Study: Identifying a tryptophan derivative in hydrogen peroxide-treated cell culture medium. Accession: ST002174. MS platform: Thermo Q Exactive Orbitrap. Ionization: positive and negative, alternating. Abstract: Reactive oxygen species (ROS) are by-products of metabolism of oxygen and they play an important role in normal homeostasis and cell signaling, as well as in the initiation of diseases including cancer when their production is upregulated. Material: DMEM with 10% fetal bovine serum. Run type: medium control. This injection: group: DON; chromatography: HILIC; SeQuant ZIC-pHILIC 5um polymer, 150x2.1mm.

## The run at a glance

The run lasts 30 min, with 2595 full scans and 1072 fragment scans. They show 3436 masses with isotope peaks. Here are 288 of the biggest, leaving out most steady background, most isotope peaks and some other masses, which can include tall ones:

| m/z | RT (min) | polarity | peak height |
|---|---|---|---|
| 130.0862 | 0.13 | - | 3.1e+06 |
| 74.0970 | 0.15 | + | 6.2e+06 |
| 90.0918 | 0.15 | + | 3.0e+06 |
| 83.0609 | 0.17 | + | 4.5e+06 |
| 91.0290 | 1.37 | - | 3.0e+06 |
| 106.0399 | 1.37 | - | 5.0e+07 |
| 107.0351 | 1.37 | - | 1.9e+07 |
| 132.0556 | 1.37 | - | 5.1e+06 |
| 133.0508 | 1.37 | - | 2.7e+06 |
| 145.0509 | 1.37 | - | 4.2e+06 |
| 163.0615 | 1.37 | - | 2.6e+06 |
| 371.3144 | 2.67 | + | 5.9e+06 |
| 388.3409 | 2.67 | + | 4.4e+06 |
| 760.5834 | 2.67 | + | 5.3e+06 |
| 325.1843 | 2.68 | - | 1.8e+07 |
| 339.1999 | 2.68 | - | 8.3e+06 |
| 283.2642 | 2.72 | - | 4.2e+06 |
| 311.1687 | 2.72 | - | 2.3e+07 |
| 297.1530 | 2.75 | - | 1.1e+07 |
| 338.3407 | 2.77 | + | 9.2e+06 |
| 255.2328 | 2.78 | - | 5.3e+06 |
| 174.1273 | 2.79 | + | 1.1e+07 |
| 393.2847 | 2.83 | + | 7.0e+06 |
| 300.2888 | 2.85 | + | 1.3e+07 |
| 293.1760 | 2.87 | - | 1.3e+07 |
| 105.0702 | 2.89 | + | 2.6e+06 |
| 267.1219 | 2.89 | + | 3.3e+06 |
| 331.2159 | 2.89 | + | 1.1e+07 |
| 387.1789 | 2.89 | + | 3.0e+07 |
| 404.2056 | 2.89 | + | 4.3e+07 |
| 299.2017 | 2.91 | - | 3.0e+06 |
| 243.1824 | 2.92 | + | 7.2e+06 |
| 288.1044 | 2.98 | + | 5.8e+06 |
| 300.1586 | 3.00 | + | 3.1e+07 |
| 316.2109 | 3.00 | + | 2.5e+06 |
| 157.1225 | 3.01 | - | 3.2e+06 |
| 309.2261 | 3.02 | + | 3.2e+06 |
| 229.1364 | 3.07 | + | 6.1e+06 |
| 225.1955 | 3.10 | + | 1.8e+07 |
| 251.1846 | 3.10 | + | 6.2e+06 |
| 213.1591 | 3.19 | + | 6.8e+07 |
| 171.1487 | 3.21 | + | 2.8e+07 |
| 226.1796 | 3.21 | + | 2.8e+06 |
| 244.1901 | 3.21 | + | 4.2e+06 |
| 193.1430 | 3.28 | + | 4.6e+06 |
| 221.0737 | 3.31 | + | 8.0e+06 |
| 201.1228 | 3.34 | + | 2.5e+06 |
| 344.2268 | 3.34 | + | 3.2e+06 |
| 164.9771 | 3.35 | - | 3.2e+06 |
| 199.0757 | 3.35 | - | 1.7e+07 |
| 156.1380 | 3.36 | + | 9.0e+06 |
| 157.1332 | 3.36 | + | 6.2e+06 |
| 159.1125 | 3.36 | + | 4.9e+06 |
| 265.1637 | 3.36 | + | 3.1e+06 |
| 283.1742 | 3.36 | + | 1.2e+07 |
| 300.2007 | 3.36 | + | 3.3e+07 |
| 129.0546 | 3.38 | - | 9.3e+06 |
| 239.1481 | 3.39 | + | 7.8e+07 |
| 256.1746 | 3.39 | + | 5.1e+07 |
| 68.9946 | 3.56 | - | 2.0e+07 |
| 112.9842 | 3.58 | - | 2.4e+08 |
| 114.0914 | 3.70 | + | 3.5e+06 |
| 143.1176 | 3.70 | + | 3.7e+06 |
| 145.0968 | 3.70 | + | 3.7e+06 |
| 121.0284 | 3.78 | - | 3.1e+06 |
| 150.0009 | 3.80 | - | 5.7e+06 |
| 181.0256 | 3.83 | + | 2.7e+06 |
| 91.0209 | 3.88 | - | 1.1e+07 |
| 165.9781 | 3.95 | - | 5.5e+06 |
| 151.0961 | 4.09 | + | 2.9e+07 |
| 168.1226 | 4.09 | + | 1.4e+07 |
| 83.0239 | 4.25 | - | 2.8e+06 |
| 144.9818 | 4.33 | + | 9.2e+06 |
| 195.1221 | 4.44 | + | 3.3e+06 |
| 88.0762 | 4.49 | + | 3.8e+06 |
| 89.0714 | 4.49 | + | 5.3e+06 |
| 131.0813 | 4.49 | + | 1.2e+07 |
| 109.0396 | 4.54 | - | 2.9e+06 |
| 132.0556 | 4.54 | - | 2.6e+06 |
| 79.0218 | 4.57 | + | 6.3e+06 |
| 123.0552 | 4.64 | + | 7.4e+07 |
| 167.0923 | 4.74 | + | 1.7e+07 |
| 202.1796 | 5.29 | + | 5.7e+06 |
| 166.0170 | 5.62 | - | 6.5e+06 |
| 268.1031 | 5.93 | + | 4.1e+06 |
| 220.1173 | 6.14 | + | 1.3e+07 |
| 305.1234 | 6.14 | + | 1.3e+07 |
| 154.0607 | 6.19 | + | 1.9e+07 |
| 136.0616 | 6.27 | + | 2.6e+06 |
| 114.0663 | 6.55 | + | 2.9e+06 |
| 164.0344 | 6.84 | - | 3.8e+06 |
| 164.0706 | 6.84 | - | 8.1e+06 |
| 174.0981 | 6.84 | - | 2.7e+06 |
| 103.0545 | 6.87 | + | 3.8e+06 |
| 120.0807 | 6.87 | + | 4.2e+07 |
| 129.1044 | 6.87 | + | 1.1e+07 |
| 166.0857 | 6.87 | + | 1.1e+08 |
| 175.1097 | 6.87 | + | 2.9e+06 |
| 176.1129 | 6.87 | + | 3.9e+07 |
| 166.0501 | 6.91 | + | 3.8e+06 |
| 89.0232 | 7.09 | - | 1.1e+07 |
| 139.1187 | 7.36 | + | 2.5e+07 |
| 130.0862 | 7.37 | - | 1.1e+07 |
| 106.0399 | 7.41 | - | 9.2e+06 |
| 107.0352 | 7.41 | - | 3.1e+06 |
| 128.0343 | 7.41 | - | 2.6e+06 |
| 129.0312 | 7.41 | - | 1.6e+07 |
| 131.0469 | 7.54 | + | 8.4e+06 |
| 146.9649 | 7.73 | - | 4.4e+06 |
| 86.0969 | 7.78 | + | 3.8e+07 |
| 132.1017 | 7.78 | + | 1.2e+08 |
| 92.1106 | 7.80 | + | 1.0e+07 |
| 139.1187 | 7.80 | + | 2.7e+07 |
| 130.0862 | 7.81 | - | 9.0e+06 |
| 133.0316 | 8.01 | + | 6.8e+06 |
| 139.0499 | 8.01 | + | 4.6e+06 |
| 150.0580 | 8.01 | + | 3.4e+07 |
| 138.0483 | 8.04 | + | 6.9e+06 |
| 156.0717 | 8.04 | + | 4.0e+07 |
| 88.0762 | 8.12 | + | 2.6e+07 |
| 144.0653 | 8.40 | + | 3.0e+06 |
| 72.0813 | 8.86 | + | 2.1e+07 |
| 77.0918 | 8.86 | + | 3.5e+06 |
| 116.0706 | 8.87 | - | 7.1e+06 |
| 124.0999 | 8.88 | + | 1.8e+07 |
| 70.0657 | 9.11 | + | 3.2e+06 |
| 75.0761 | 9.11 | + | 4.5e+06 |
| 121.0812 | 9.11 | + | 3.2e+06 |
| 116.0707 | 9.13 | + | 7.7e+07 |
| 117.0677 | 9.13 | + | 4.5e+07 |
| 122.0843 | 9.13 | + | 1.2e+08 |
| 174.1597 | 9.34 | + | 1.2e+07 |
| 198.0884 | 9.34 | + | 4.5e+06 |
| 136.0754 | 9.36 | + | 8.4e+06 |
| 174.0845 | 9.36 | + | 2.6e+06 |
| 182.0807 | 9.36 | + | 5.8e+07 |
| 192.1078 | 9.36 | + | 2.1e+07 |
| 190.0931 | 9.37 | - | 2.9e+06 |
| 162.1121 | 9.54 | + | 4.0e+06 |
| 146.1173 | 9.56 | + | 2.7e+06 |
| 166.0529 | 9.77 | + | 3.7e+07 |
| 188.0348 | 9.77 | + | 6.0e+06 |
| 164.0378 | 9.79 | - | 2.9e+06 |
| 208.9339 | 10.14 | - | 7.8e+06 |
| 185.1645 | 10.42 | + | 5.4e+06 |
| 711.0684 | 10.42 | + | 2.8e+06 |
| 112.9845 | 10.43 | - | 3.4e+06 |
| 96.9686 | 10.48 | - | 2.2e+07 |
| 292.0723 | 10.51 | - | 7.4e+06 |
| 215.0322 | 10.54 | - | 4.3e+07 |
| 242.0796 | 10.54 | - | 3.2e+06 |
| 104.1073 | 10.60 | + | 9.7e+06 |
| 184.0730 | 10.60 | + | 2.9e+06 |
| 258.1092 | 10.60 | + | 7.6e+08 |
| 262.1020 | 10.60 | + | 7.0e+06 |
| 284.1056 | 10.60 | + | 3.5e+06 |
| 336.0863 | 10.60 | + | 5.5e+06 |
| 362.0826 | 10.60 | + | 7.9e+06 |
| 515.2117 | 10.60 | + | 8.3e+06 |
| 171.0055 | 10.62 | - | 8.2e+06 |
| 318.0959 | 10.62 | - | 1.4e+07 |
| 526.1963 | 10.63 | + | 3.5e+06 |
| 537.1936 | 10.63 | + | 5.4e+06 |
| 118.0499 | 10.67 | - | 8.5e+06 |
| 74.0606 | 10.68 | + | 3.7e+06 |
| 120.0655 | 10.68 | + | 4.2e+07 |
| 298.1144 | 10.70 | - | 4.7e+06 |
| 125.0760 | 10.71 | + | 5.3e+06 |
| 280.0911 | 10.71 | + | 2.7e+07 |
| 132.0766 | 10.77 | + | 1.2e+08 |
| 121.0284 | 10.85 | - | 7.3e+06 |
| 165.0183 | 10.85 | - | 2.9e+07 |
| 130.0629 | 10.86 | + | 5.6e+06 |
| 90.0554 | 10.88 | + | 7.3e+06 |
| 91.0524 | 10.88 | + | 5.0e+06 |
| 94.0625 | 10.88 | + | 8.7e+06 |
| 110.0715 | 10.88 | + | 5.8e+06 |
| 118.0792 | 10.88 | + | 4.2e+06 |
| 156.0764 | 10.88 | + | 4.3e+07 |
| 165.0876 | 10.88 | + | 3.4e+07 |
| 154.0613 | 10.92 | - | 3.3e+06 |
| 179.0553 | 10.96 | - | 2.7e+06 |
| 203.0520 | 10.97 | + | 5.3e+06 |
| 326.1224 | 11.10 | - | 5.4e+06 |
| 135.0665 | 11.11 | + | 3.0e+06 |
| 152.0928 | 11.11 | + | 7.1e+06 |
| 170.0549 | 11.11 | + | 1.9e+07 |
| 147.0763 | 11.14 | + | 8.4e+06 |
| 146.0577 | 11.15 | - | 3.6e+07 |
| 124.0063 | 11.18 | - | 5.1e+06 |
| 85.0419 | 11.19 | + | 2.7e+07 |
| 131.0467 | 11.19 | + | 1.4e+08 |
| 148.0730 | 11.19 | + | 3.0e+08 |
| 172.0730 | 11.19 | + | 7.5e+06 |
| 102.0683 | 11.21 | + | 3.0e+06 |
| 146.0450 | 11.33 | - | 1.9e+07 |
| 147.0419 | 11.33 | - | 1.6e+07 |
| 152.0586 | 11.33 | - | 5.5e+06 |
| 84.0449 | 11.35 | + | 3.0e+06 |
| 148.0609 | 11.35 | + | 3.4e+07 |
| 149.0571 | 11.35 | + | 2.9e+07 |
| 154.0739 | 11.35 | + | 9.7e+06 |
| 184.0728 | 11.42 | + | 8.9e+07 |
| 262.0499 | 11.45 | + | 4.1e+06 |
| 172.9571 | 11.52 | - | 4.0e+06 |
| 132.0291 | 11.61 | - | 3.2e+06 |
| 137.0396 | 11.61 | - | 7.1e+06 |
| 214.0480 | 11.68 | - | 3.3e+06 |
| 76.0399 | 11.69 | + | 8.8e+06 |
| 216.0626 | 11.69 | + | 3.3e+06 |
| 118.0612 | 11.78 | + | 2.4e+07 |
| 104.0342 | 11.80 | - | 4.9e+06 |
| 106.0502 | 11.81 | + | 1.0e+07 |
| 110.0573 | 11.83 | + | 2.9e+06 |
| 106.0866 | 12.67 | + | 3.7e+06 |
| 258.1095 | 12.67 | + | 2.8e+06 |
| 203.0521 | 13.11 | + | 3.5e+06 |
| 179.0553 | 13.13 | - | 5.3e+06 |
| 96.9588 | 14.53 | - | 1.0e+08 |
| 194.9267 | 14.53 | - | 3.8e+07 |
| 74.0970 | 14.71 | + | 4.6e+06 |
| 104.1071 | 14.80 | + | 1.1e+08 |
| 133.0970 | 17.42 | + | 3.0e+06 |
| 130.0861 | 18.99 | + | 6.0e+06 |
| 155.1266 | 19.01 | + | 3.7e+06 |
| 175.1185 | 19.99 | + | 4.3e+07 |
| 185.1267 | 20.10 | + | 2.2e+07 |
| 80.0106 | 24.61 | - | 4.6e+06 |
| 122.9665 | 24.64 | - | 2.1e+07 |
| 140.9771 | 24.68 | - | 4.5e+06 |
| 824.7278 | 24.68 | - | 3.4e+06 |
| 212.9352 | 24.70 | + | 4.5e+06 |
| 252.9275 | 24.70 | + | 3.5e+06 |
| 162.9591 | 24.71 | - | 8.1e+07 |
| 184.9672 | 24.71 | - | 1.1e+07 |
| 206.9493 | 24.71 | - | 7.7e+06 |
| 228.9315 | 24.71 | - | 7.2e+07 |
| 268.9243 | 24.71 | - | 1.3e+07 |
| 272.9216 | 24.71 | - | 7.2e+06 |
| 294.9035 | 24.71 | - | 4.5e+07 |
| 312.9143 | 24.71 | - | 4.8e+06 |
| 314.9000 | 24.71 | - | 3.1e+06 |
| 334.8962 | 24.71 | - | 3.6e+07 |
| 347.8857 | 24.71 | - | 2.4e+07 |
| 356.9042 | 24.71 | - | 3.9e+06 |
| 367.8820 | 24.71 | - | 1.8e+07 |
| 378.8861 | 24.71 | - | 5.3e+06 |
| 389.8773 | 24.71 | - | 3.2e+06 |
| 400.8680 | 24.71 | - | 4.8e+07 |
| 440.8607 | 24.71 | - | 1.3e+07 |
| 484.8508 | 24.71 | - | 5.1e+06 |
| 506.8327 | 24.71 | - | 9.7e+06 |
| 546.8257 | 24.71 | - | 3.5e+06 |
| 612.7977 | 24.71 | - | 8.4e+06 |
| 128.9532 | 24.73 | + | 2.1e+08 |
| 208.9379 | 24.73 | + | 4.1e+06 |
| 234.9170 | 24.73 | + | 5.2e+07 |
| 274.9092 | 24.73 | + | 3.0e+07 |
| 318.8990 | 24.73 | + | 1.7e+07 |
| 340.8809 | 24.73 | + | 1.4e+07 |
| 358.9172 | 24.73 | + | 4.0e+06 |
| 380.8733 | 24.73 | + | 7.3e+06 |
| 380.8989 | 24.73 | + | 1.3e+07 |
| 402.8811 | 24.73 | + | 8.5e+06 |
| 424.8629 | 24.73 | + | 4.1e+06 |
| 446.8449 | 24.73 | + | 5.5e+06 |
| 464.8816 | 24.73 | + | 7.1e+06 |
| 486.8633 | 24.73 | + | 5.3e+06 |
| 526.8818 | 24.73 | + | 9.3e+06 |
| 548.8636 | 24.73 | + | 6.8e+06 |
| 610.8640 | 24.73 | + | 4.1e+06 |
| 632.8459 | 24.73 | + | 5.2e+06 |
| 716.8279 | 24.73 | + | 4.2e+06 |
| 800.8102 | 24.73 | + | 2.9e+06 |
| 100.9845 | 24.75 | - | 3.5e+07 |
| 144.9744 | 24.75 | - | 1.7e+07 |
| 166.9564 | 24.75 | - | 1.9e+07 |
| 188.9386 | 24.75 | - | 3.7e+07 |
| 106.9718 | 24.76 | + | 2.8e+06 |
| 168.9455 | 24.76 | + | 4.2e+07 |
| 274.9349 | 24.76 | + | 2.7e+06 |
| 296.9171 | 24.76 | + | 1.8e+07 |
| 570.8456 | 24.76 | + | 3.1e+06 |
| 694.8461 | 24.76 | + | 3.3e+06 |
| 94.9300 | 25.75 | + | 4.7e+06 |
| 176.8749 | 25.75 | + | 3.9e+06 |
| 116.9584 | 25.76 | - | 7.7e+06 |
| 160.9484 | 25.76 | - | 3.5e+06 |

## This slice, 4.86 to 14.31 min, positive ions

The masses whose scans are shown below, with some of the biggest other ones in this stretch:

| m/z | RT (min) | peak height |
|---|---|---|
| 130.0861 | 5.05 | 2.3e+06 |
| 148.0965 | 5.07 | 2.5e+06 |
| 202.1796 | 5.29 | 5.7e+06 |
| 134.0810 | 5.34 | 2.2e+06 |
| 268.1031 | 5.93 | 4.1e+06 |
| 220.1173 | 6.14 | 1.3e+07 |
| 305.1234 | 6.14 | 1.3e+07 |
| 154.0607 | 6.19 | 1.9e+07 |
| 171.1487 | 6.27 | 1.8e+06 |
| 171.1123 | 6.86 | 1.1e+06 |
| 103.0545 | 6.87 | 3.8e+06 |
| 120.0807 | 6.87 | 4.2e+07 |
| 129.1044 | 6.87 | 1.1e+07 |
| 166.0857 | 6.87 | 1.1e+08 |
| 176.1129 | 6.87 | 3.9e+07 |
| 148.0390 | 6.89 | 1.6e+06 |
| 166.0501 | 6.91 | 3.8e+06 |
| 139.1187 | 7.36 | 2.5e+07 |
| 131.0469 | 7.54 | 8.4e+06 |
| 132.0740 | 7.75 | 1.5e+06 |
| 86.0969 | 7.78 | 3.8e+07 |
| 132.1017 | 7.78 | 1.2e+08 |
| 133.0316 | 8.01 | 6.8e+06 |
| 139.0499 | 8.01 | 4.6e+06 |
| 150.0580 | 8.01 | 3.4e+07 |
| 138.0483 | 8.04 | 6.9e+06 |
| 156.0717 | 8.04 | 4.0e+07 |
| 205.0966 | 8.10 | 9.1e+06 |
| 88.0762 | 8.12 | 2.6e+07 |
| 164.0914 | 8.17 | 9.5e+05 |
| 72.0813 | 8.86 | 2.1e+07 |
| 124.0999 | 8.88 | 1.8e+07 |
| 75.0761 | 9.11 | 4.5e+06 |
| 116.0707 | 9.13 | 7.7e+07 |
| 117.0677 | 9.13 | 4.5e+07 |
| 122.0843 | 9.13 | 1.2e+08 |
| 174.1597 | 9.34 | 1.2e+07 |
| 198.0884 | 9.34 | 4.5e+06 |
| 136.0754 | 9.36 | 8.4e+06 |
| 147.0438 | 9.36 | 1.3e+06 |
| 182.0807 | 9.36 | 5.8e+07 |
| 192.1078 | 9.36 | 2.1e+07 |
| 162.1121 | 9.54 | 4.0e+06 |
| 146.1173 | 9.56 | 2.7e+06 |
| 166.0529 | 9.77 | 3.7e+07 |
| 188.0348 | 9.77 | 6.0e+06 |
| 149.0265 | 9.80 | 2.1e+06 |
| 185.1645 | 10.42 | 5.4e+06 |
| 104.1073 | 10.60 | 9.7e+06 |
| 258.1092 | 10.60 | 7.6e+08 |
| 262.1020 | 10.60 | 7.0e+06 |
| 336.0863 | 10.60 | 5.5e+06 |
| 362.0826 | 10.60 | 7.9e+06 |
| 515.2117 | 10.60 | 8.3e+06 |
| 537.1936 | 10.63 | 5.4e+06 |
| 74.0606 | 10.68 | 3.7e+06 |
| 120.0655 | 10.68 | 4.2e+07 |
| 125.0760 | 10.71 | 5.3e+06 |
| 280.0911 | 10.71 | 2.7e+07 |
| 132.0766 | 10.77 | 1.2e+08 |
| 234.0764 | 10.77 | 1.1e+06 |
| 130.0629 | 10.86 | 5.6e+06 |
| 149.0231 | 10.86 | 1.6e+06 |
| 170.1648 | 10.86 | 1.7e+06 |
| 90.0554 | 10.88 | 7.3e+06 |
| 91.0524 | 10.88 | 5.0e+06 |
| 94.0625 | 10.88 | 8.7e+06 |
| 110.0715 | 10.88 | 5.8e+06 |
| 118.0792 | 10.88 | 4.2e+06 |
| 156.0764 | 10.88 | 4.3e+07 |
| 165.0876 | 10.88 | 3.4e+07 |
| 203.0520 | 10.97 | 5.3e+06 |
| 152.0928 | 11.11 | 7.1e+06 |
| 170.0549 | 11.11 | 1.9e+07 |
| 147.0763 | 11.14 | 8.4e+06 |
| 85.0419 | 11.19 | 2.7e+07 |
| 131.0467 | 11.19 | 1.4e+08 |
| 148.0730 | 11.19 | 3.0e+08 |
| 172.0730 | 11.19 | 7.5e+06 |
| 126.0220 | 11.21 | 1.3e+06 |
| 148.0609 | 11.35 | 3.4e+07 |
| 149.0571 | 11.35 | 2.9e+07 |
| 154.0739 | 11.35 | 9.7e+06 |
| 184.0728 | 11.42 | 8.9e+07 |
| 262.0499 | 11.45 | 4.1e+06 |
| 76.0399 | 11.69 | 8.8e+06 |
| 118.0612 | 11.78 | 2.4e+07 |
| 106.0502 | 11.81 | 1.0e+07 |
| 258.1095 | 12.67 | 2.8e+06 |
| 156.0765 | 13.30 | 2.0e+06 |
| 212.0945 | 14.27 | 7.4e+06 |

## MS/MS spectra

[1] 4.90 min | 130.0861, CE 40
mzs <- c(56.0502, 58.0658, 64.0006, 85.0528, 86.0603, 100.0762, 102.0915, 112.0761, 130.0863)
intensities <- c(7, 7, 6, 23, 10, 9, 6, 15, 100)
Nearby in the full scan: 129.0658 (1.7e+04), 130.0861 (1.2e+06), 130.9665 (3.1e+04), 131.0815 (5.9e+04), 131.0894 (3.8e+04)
Composition C6H12NO2+; not identified further. Confidence 1.00.
Ranked candidates for C6H11NO2 [M+H]+: 2-morpholin-4-ylacetaldehyde, O=CCN1CCOCC1 (0.23); 4,6-dioxa-1-azabicyclo[3.3.1]nonane, C1CN2CCOC(C2)O1 (0.04); something else (0.73)
Peaks: 56.0502: C3H6N+ (loss of C3H6O2); 58.0658: C3H8N+ (loss of C3H4O2); 86.0603: C4H8NO+ (loss of C2H4O); 100.0762: C5H10NO+ (loss of CH2O); 102.0915: C5H12NO+ (loss of CO); 112.0761: C6H10NO+ (loss of H2O); 130.0863: C6H12NO2+ precursor

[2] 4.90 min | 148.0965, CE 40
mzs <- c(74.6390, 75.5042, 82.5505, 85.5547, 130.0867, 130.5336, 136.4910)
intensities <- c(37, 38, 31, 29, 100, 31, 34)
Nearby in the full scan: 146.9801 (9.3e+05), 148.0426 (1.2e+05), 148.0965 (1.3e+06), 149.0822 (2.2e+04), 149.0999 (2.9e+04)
Composition C6H14NO3+; not identified further. This ion alone may not settle the call. Some main peaks are unassigned, so the spectrum may be mixed.

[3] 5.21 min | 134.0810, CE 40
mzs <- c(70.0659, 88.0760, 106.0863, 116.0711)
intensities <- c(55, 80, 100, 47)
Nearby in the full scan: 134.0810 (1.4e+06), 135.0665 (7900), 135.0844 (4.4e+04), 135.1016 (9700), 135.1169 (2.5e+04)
N,N-Bis(2-hydroxyethyl)formamide, O=CN(CCO)CCO or a close isomer (C5H11NO3, [M+H]+). Confidence 0.98. Class: Carboxylic acids and derivatives.
Ranked candidates for C5H11NO3 [M+H]+: N,N-Bis(2-hydroxyethyl)formamide, O=CN(CCO)CCO (0.30); something else (0.70)
Peaks: 70.0659: C4H8N+ (loss of CH2O2 + H2O); 88.0760: C4H10NO+ (loss of CH2O2); 106.0863: C4H12NO2+ (loss of CO); 116.0711: C5H10NO2+ (loss of H2O)

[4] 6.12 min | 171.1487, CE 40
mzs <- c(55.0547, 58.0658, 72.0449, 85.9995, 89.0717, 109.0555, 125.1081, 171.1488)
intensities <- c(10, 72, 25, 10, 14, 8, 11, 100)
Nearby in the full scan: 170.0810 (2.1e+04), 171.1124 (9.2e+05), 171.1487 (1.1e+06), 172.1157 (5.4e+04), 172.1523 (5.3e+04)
Composition C9H19N2O+; not identified further. Confidence 0.99.
Peaks: 55.0547: C4H7+; 58.0658: C3H8N+; 72.0449: C3H6NO+ (loss of C6H13N); 89.0717: C3H9N2O+ (loss of C6H10); 125.1081: C7H13N2+ (loss of C2H6O); 171.1488: C9H19N2O+ precursor

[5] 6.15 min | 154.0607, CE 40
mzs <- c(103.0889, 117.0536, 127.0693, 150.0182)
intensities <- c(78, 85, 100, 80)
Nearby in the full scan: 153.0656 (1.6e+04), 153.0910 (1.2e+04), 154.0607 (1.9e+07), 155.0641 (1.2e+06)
Tentative composition C6H8N3O2+. Some main peaks are unassigned, so the spectrum may be mixed.

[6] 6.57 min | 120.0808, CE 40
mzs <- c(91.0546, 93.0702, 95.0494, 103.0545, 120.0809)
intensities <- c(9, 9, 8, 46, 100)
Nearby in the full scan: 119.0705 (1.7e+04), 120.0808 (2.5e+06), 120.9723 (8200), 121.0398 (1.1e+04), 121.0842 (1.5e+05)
Composition C8H10N+; not identified further. May be an in-source fragment. Confidence 1.00.
Peaks: 91.0546: C7H7+ (loss of CH3N); 93.0702: C7H9+ (loss of HCN); 103.0545: C8H7+ (loss of NH3); 120.0809: C8H10N+ precursor

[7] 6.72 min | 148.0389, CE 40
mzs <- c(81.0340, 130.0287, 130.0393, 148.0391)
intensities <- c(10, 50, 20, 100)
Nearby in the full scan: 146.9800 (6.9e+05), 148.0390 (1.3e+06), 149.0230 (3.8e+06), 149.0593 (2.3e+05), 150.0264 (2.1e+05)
Likely formula C8H5NO2 ([M+H]+, ion C8H6NO2+). Confidence 0.91.
Ranked candidates for C8H5NO2 [M+H]+: Phthalimide, O=C1N=C(O)c2ccccc21 (0.35); 1-oxidocyclopenta[b]pyridin-1-ium-3-one, O=C1C=C2C=CC=C2[N+]([O-])=C1 (0.10); 4-Cyanobenzoic acid, N#Cc1ccc(C(=O)O)cc1 (0.08); something else (0.47)
Peaks: 81.0340: C5H5O+ (loss of C3HNO); 148.0391: C8H6NO2+ precursor

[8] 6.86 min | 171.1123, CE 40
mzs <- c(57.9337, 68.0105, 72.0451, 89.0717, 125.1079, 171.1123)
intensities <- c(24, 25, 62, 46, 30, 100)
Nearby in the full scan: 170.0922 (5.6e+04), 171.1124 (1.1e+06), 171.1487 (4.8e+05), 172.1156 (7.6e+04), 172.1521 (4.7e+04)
Composition C8H15N2O2+; not identified further. Confidence 0.99.
Peaks: 72.0451: C3H6NO+ (loss of C5H9NO); 89.0717: C3H9N2O+ (loss of C5H6O); 125.1079: C7H13N2+ (loss of CH2O2); 171.1123: C8H15N2O2+ precursor

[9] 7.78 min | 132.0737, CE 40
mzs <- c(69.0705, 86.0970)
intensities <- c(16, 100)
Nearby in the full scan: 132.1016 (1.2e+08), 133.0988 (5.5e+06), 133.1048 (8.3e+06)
No formula scored well. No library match. The spectrum may be mixed.

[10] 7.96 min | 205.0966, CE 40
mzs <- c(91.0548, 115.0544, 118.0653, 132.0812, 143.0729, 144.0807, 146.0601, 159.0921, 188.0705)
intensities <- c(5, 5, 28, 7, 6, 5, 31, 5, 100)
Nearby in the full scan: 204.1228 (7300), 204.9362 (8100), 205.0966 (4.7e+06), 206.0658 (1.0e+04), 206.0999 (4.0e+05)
C11H12N2O2, seen as [M+H]+. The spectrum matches Tryptophan, NC(Cc1c[nH]c2ccccc12)C(=O)O (MSI level 2). (Organoheterocyclic compounds / Indoles and derivatives).
Peaks: 91.0548: C7H7+; 115.0544: C9H7+ (loss of C2H6N2O2); 118.0653: C8H8N+ (loss of C3H5NO2); 132.0812: C9H10N+ (loss of C2H3NO2); 144.0807: C10H10N+ (loss of CH3NO2); 146.0601: C9H8NO+ (loss of C2H5NO); 159.0921: C10H11N2+ tryptophan immonium; 188.0705: C11H10NO2+ (loss of NH3)

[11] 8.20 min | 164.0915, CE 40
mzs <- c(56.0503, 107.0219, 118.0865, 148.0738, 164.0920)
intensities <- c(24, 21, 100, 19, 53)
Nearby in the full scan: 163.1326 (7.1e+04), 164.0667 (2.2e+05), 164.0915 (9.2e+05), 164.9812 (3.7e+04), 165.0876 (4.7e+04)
Likely Bicine, O=C(O)CN(CCO)CCO (C6H13NO4, [M+H]+). Confidence 0.86. Class: Carboxylic acids and derivatives.
Ranked candidates for C6H13NO4 [M+H]+: Bicine, O=C(O)CN(CCO)CCO (0.86); 3(1),4-dihydroxy-isoleucine, CC(O)C(CO)C(N)C(=O)O (0.04); something else (0.10)
Peaks: 56.0503: C3H6N+; 118.0865: C5H12NO2+ (loss of CH2O2); 164.0920: C6H14NO4+ precursor

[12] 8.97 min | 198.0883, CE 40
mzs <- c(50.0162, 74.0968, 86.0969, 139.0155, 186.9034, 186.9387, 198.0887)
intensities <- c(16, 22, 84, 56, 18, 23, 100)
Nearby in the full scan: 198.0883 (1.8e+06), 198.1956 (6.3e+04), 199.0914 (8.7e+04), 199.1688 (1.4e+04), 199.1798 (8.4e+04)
[M+H]+ of C6H16NO4P; best candidate, uncertain: 2-[hydroxy(methoxy)phosphoryl]oxyethyl-trimethylazanium, COP(=O)([O-])OCC[N+](C)(C)C. Confidence 0.53.
Ranked candidates for C6H16NO4P [M+H]+: 2-[hydroxy(methoxy)phosphoryl]oxyethyl-trimethylazanium, COP(=O)([O-])OCC[N+](C)(C)C (0.53); something else (0.47)
Peaks: 74.0968: C4H12N+; 86.0969: C5H12N+; 139.0155: C3H8O4P+ (loss of C3H9N); 198.0887: C6H17NO4P+ precursor

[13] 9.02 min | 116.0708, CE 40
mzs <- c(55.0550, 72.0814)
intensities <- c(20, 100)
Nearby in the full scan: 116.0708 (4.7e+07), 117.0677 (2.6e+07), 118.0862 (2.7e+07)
Composition C5H10NO2+; not identified further. Confidence 1.00.
Peaks: 55.0550: C4H7+ (loss of CH3NO2); 72.0814: C4H10N+ (loss of CO2)

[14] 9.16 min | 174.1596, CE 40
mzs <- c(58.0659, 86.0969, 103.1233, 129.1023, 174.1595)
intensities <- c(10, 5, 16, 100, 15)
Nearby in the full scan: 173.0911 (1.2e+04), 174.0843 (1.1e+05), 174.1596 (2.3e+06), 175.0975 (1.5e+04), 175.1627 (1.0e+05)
Composition C8H20N3O+; not identified further. Confidence 1.00.
Ranked candidates for C8H19N3O [M+H]+: 1-[3-(dimethylamino)propyl]-3-ethylurea, CCNC(=O)NCCCN(C)C (0.20); something else (0.80)
Peaks: 58.0659: C3H8N+; 86.0969: C5H12N+ (loss of C3H8N2O); 103.1233: C5H15N2+ (loss of C3H5NO); 129.1023: C6H13N2O+ (loss of C2H7N); 174.1595: C8H20N3O+ precursor

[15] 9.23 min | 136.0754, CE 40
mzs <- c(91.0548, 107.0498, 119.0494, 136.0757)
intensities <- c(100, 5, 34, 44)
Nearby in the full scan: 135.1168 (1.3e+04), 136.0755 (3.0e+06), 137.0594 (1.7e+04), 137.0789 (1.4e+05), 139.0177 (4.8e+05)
Composition C8H10NO+; not identified further. Confidence 1.00.
Peaks: 91.0548: C7H7+ (loss of CH3NO); 107.0498: C7H7O+ (loss of CH3N); 119.0494: C8H7O+ (loss of NH3); 136.0757: C8H10NO+ precursor

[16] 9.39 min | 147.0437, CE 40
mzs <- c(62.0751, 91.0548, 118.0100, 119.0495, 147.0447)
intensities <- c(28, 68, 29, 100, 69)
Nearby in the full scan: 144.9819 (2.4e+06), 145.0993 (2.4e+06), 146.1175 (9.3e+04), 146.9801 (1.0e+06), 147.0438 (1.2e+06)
Composition C9H7O2+; not identified further. Confidence 1.00.
Peaks: 91.0548: C7H7+ (loss of C2O2); 119.0495: C8H7O+ (loss of CO); 147.0447: C9H7O2+ precursor

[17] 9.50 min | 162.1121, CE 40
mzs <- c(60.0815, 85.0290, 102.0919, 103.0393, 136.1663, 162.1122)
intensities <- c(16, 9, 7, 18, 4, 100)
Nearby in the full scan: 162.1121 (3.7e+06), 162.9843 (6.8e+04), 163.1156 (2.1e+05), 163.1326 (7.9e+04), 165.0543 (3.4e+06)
Composition C7H16NO3+; not identified further. Confidence 1.00.
Peaks: 60.0815: C3H10N+; 85.0290: C4H5O2+; 102.0919: C5H12NO+ (loss of C2H4O2); 103.0393: C4H7O3+ (loss of C3H9N); 162.1122: C7H16NO3+ precursor

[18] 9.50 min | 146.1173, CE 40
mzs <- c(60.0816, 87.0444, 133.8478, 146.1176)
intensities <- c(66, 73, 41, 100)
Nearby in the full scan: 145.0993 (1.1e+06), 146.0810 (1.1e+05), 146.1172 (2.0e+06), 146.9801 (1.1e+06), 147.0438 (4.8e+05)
Composition C7H16NO2+; not identified further. Confidence 1.00.
Peaks: 60.0816: C3H10N+ (loss of C4H6O2); 87.0444: C4H7O2+ (loss of C3H9N); 146.1176: C7H16NO2+ precursor

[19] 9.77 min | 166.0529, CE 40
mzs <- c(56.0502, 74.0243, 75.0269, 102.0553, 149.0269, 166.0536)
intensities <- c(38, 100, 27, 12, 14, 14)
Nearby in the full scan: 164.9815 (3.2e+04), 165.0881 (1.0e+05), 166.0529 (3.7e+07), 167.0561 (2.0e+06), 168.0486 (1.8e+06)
Methionine sulfoxide, C5H11NO3S, [M+H]+, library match (level 2). SMILES CS(=O)CCC(N)C(=O)O. Belongs to Organic acids and derivatives / Carboxylic acids and derivatives.
Peaks: 56.0502: C3H6N+; 74.0243: C2H4NO2+ (loss of C3H8OS); 102.0553: C4H8NO2+ (loss of CH4OS); 149.0269: C5H9O3S+ (loss of NH3); 166.0536: C5H12NO3S+ precursor

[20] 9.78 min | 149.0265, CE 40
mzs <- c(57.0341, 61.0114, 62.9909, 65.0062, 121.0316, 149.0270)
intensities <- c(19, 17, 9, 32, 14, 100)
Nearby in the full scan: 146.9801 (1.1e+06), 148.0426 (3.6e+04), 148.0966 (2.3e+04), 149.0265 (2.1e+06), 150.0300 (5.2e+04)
Elutes with scan 19, and together they fit one molecule, C5H11NO3S, as [M+H]+ there and [M+H-NH3]+ here. That would make the ion C5H9O3S+.
Peaks: 57.0341: C3H5O+ (loss of C2H4O2S); 61.0114: C2H5S+ (loss of C3H4O3); 62.9909: CH3OS+ (loss of C4H6O2); 65.0062: CH5OS+ (loss of C4H4O2); 121.0316: C4H9O2S+ (loss of CO); 149.0270: C5H9O3S+ precursor

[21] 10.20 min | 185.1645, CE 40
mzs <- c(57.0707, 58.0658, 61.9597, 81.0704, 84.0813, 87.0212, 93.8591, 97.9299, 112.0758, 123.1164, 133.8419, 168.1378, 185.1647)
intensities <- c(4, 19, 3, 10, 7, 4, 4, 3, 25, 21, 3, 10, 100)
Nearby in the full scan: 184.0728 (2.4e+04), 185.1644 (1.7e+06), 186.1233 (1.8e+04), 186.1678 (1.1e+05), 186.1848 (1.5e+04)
Composition C10H21N2O+; not identified further. Confidence 1.00.
Peaks: 57.0707: C4H9+; 58.0658: C3H8N+; 81.0704: C6H9+; 84.0813: C5H10N+; 112.0758: C6H10NO+ (loss of C4H11N); 123.1164: C9H15+ (loss of CH6N2O); 185.1647: C10H21N2O+ precursor

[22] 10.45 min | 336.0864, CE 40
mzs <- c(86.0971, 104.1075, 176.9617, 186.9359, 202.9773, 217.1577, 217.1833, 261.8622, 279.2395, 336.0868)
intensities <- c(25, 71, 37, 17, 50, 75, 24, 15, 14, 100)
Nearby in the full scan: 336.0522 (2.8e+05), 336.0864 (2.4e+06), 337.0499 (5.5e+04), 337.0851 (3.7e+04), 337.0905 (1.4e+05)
No formula scored well. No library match.

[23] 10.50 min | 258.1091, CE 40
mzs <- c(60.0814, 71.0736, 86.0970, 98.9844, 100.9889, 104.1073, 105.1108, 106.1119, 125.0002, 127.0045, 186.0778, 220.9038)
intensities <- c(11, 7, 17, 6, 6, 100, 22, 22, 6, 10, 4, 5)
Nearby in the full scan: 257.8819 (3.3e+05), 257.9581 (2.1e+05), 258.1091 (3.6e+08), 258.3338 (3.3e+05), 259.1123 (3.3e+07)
Composition C8H21NO6P+; not identified further. Confidence 1.00. Class: Glycerophospholipids.
Peaks: 60.0814: C3H10N+; 86.0970: C5H12N+; 98.9844: H4O4P+; 104.1073: C5H14NO+; 125.0002: C2H6O4P+

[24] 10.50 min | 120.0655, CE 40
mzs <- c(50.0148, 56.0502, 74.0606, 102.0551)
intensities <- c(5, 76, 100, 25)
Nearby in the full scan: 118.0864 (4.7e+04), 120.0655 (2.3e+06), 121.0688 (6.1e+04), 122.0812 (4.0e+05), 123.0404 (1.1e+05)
Likely formula C4H9NO3 ([M+H]+, ion C4H10NO3+). Confidence 1.00. Class: Carboxylic acids and derivatives.
Ranked candidates for C4H9NO3 [M+H]+: threonine, CC(O)C(N)C(=O)O (0.16); something else (0.84)
Peaks: 56.0502: C3H6N+ (loss of CH2O2 + H2O); 74.0606: C3H8NO+ (loss of CH2O2); 102.0551: C4H8NO2+ (loss of H2O)

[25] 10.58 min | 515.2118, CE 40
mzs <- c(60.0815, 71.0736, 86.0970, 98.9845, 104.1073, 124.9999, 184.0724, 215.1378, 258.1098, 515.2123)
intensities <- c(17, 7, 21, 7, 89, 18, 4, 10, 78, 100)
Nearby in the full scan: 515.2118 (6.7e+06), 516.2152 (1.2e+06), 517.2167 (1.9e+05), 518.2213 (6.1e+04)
Elutes with scan 23, and together they fit one molecule, C8H20NO6P, as [M+H]+ there and [2M+H]+ here. That would make the ion C16H41N2O12P2+.
Peaks: 60.0815: C3H10N+; 86.0970: C5H12N+; 98.9845: H4O4P+; 104.1073: C5H14NO+; 124.9999: C2H6O4P+; 258.1098: C12H18O6+•; 515.2123: C16H41N2O12P2+ precursor

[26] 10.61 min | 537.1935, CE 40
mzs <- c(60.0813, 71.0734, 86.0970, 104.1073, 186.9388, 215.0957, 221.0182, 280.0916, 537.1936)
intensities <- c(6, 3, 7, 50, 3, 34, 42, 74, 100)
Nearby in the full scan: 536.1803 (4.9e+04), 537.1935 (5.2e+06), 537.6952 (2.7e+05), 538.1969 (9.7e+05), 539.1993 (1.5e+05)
Elutes with scan 23, and the two masses fit one molecule, C8H20NO6P, as [M+H]+ there and [2M+Na]+ here. The ion is then C16H40N2NaO12P2+.
Peaks: 60.0813: C3H10N+; 86.0970: C5H12N+; 104.1073: C5H14NO+; 537.1936: C16H40N2NaO12P2+ precursor

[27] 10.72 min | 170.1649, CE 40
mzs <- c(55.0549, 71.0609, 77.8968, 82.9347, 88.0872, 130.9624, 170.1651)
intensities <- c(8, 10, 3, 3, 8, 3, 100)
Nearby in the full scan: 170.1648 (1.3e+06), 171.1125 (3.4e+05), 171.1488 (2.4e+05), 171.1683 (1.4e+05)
Likely formula C9H19N3 ([M+H]+, ion C9H20N3+). Confidence 0.86.
Ranked candidates for C9H19N3 [M+H]+: 2-cyclohexyl-1,1-dimethylguanidine, CN(C)C(N)=NC1CCCCC1 (0.10); something else (0.90)
Peaks: 55.0549: C4H7+; 71.0609: C3H7N2+ (loss of C6H13N); 88.0872: C3H10N3+ (loss of C6H10); 170.1651: C9H20N3+ precursor

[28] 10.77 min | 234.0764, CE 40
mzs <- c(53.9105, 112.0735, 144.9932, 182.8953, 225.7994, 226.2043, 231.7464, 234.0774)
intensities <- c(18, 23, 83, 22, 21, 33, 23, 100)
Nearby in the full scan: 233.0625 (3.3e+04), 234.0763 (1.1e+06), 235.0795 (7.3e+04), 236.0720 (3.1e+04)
Likely formula C7H17NO4S ([M+Na]+, ion C7H17NNaO4S+).

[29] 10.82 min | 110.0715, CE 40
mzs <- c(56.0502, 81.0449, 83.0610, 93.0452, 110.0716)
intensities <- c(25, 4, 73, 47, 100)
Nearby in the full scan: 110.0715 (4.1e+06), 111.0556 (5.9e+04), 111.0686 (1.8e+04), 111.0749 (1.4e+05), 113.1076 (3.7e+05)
Likely formula C5H7N3 ([M+H]+, ion C5H8N3+). Confidence 0.91.
Peaks: 56.0502: C3H6N+ (loss of C2H2N2); 81.0449: C4H5N2+ (loss of CH3N); 83.0610: C4H7N2+ (loss of HCN); 93.0452: C5H5N2+ (loss of NH3); 110.0716: C5H8N3+ precursor

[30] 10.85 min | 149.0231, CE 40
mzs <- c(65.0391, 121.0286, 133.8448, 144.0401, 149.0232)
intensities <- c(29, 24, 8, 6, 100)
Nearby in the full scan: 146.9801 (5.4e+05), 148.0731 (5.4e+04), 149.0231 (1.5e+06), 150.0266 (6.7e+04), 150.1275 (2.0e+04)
Composition C8H5O3+; not identified further. Confidence 1.00.
Peaks: 65.0391: C5H5+ (loss of C3O3); 121.0286: C7H5O2+ (loss of CO); 149.0232: C8H5O3+ precursor

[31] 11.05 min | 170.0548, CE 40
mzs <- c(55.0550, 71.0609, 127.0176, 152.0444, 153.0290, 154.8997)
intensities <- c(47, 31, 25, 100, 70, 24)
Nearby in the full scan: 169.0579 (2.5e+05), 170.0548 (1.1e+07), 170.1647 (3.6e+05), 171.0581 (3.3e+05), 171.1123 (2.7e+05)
Neutral losses: NH3 to 153.0290, H2O to 152.0444. No formula scored well. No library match.

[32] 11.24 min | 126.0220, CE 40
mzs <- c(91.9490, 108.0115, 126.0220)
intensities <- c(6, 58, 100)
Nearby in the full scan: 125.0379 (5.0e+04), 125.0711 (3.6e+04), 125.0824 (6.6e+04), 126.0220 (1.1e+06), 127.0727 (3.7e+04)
Composition C2H8NO3S+; not identified further. Confidence 1.00.
Ranked candidates for C2H7NO3S [M+H]+: Taurine, NCCS(=O)(=O)O (0.18); something else (0.82)
Peaks: 108.0115: C2H6NO2S+ (loss of H2O); 126.0220: C2H8NO3S+ precursor

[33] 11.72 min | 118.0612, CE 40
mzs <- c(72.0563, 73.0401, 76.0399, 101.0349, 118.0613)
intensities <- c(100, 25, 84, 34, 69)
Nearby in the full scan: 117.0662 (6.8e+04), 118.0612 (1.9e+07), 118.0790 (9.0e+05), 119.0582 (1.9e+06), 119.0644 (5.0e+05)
Likely formula C3H7N3O2 ([M+H]+, ion C3H8N3O2+). Confidence 0.99. Class: Carboxylic acids and derivatives.
Peaks: 73.0401: C2H5N2O+ (loss of CH3NO); 76.0399: C2H6NO2+ (loss of CH2N2); 101.0349: C3H5N2O2+ (loss of NH3); 118.0613: C3H8N3O2+ precursor

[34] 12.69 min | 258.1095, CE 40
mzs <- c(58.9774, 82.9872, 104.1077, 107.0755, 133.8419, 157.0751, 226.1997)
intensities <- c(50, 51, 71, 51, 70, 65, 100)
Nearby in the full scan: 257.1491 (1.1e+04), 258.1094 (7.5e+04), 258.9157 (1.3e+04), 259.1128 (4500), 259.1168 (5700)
Tentative composition C8H21NO6P+. Some main peaks are unassigned, so the spectrum may be mixed.

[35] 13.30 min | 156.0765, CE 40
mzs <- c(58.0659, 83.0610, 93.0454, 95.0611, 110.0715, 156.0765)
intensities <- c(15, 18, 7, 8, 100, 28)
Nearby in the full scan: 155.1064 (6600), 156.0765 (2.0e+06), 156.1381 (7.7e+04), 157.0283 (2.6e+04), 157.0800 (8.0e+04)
C6H9N3O2, seen as [M+H]+. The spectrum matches histidine, NC(Cc1cnc[nH]1)C(=O)O (MSI level 2). Class: Organic acids and derivatives > Carboxylic acids and derivatives.
Peaks: 83.0610: C4H7N2+ (loss of C2H3NO2); 93.0454: C5H5N2+ (loss of CH5NO2); 95.0611: C5H7N2+ (loss of CH3NO2); 110.0715: C5H8N3+ histidine immonium; 156.0765: C6H10N3O2+ precursor

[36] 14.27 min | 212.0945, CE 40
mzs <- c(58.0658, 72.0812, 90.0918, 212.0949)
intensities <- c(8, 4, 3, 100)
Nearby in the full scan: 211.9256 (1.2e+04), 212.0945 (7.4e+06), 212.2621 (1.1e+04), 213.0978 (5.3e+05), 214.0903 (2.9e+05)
Composition C7H18NO4S+; not identified further. Confidence 0.98. Class: Organic sulfonic acids and derivatives.
Ranked candidates for C7H17NO4S [M+H]+: C[N+](C)(CCO)CCCS(=O)(=O)[O-] (0.28); something else (0.72)
Peaks: 58.0658: C3H8N+; 72.0812: C4H10N+; 90.0918: C4H12NO+; 212.0949: C7H18NO4S+ precursor

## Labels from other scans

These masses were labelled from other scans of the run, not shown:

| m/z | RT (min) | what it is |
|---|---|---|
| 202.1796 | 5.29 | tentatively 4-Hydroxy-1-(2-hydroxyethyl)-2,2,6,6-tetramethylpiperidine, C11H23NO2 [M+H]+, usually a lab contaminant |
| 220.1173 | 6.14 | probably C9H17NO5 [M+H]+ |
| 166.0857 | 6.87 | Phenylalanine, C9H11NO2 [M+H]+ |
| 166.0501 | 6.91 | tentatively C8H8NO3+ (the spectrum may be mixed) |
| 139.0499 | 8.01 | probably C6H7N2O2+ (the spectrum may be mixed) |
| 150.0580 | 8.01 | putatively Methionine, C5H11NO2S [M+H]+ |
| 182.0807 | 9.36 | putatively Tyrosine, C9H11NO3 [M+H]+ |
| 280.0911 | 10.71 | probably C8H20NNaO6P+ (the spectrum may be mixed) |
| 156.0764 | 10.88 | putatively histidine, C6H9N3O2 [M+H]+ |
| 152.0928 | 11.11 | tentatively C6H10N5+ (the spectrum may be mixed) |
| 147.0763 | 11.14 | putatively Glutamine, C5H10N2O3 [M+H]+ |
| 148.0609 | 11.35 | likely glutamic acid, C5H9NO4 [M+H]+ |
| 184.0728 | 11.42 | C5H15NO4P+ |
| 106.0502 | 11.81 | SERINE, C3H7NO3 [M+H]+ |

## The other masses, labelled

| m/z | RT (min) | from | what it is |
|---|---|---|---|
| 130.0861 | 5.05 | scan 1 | C6H12NO2+, in a PEG-type series, so probably a contaminant |
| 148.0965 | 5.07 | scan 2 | probably C6H14NO3+ (the spectrum may be mixed) |
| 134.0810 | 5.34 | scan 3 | N,N-Bis(2-hydroxyethyl)formamide or an isomer, C5H11NO3 [M+H]+, usually a lab contaminant |
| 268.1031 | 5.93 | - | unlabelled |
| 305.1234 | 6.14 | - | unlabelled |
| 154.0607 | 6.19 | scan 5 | tentatively C6H8N3O2+ (the spectrum may be mixed) |
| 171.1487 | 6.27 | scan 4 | C9H19N2O+ |
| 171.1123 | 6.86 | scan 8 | C8H15N2O2+ |
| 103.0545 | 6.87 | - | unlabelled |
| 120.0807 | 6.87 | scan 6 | C8H10N+ |
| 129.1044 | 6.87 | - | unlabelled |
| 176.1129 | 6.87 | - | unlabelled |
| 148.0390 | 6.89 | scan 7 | probably C8H5NO2 [M+H]+ |
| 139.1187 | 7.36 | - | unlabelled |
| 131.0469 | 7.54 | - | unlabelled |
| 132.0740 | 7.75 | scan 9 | unlabelled |
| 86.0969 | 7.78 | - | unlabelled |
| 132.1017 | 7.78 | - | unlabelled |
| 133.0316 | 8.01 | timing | probably [M+H-NH3]+ of the molecule that gives 150.0580 (putatively Methionine) |
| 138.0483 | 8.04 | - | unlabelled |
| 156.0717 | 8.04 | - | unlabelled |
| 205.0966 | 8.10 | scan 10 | putatively Tryptophan, C11H12N2O2 [M+H]+ |
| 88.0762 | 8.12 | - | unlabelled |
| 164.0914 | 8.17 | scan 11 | likely Bicine, C6H13NO4 [M+H]+, usually a lab contaminant |
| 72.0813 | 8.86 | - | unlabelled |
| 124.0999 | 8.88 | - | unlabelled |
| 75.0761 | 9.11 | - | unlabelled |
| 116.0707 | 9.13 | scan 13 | C5H10NO2+ |
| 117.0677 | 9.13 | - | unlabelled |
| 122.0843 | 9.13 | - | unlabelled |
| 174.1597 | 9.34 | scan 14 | C8H20N3O+ |
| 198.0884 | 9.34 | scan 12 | tentatively 2-[hydroxy(methoxy)phosphoryl]oxyethyl-trimethylazanium, C6H16NO4P [M+H]+ |
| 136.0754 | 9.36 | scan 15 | C8H10NO+ |
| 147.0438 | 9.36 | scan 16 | C9H7O2+ |
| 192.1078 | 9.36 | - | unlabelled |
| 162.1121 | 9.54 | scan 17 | C7H16NO3+ |
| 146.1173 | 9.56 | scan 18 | C7H16NO2+ |
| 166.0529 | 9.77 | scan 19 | putatively Methionine sulfoxide, C5H11NO3S [M+H]+ |
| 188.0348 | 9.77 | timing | probably [M+Na]+ of the molecule that gives 166.0529 (putatively Methionine sulfoxide) |
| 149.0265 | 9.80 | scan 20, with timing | probably [M+H-NH3]+ of the molecule that gives 166.0529 (putatively Methionine sulfoxide) |
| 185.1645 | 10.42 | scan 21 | C10H21N2O+ |
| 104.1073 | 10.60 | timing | probably an in-source fragment of the molecule that gives 258.1092 (C8H20NO6P) |
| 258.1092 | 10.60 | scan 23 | C8H21NO6P+, which with 515.2117, 537.1936 and 104.1073 fits [M+H]+ of C8H20NO6P |
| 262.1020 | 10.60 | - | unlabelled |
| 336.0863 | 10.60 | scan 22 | unlabelled |
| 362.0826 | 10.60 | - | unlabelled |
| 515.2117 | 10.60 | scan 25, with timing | probably [2M+H]+ of the molecule that gives 258.1092 (C8H20NO6P) |
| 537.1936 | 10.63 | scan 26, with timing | probably [2M+Na]+ of the molecule that gives 258.1092 (C8H20NO6P) |
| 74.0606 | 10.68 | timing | probably an in-source fragment of the molecule that gives 120.0655 (C4H9NO3) |
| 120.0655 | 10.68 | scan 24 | probably C4H9NO3 [M+H]+ |
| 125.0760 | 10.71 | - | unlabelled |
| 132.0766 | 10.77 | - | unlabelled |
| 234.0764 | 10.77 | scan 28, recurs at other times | probably C7H17NO4S [M+Na]+ (perhaps background, or a peak's tail) |
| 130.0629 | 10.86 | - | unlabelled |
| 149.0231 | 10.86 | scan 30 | C8H5O3+ |
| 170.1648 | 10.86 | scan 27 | probably C9H19N3 [M+H]+ |
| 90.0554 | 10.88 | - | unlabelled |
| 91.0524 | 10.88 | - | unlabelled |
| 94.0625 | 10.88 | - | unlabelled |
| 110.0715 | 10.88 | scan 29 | probably C5H7N3 [M+H]+ |
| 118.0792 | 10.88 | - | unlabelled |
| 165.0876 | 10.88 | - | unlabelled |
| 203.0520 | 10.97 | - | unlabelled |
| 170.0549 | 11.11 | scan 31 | unlabelled |
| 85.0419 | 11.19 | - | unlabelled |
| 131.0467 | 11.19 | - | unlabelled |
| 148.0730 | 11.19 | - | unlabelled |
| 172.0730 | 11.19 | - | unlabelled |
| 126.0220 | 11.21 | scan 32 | C2H8NO3S+ |
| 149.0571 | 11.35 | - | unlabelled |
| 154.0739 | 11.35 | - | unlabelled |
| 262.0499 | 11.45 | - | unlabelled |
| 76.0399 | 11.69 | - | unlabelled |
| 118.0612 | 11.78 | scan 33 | probably C3H7N3O2 [M+H]+ |
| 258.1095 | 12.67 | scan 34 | tentatively C8H21NO6P+ (the spectrum may be mixed) |
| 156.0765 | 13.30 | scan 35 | putatively histidine, C6H9N3O2 [M+H]+ |
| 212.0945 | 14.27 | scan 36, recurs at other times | C7H18NO4S+ (perhaps background, or a peak's tail) |

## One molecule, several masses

- At 8.01 min, 2 masses probably come from one molecule, putatively Methionine (C5H11NO2S): 150.0580 [M+H]+ and 133.0316 [M+H-NH3]+.
- At 9.77 min, 3 masses probably come from one molecule, putatively Methionine sulfoxide (C5H11NO3S): 166.0529 [M+H]+, 188.0348 [M+Na]+ and 149.0265 [M+H-NH3]+.
- At 10.60 min, 4 masses probably come from one molecule, C8H20NO6P: 258.1092 [M+H]+, 515.2117 [2M+H]+, 537.1936 [2M+Na]+ and 104.1073 fragment.
- At 10.68 min, 2 masses probably come from one molecule, C4H9NO3: 120.0655 [M+H]+ and 74.0606 fragment.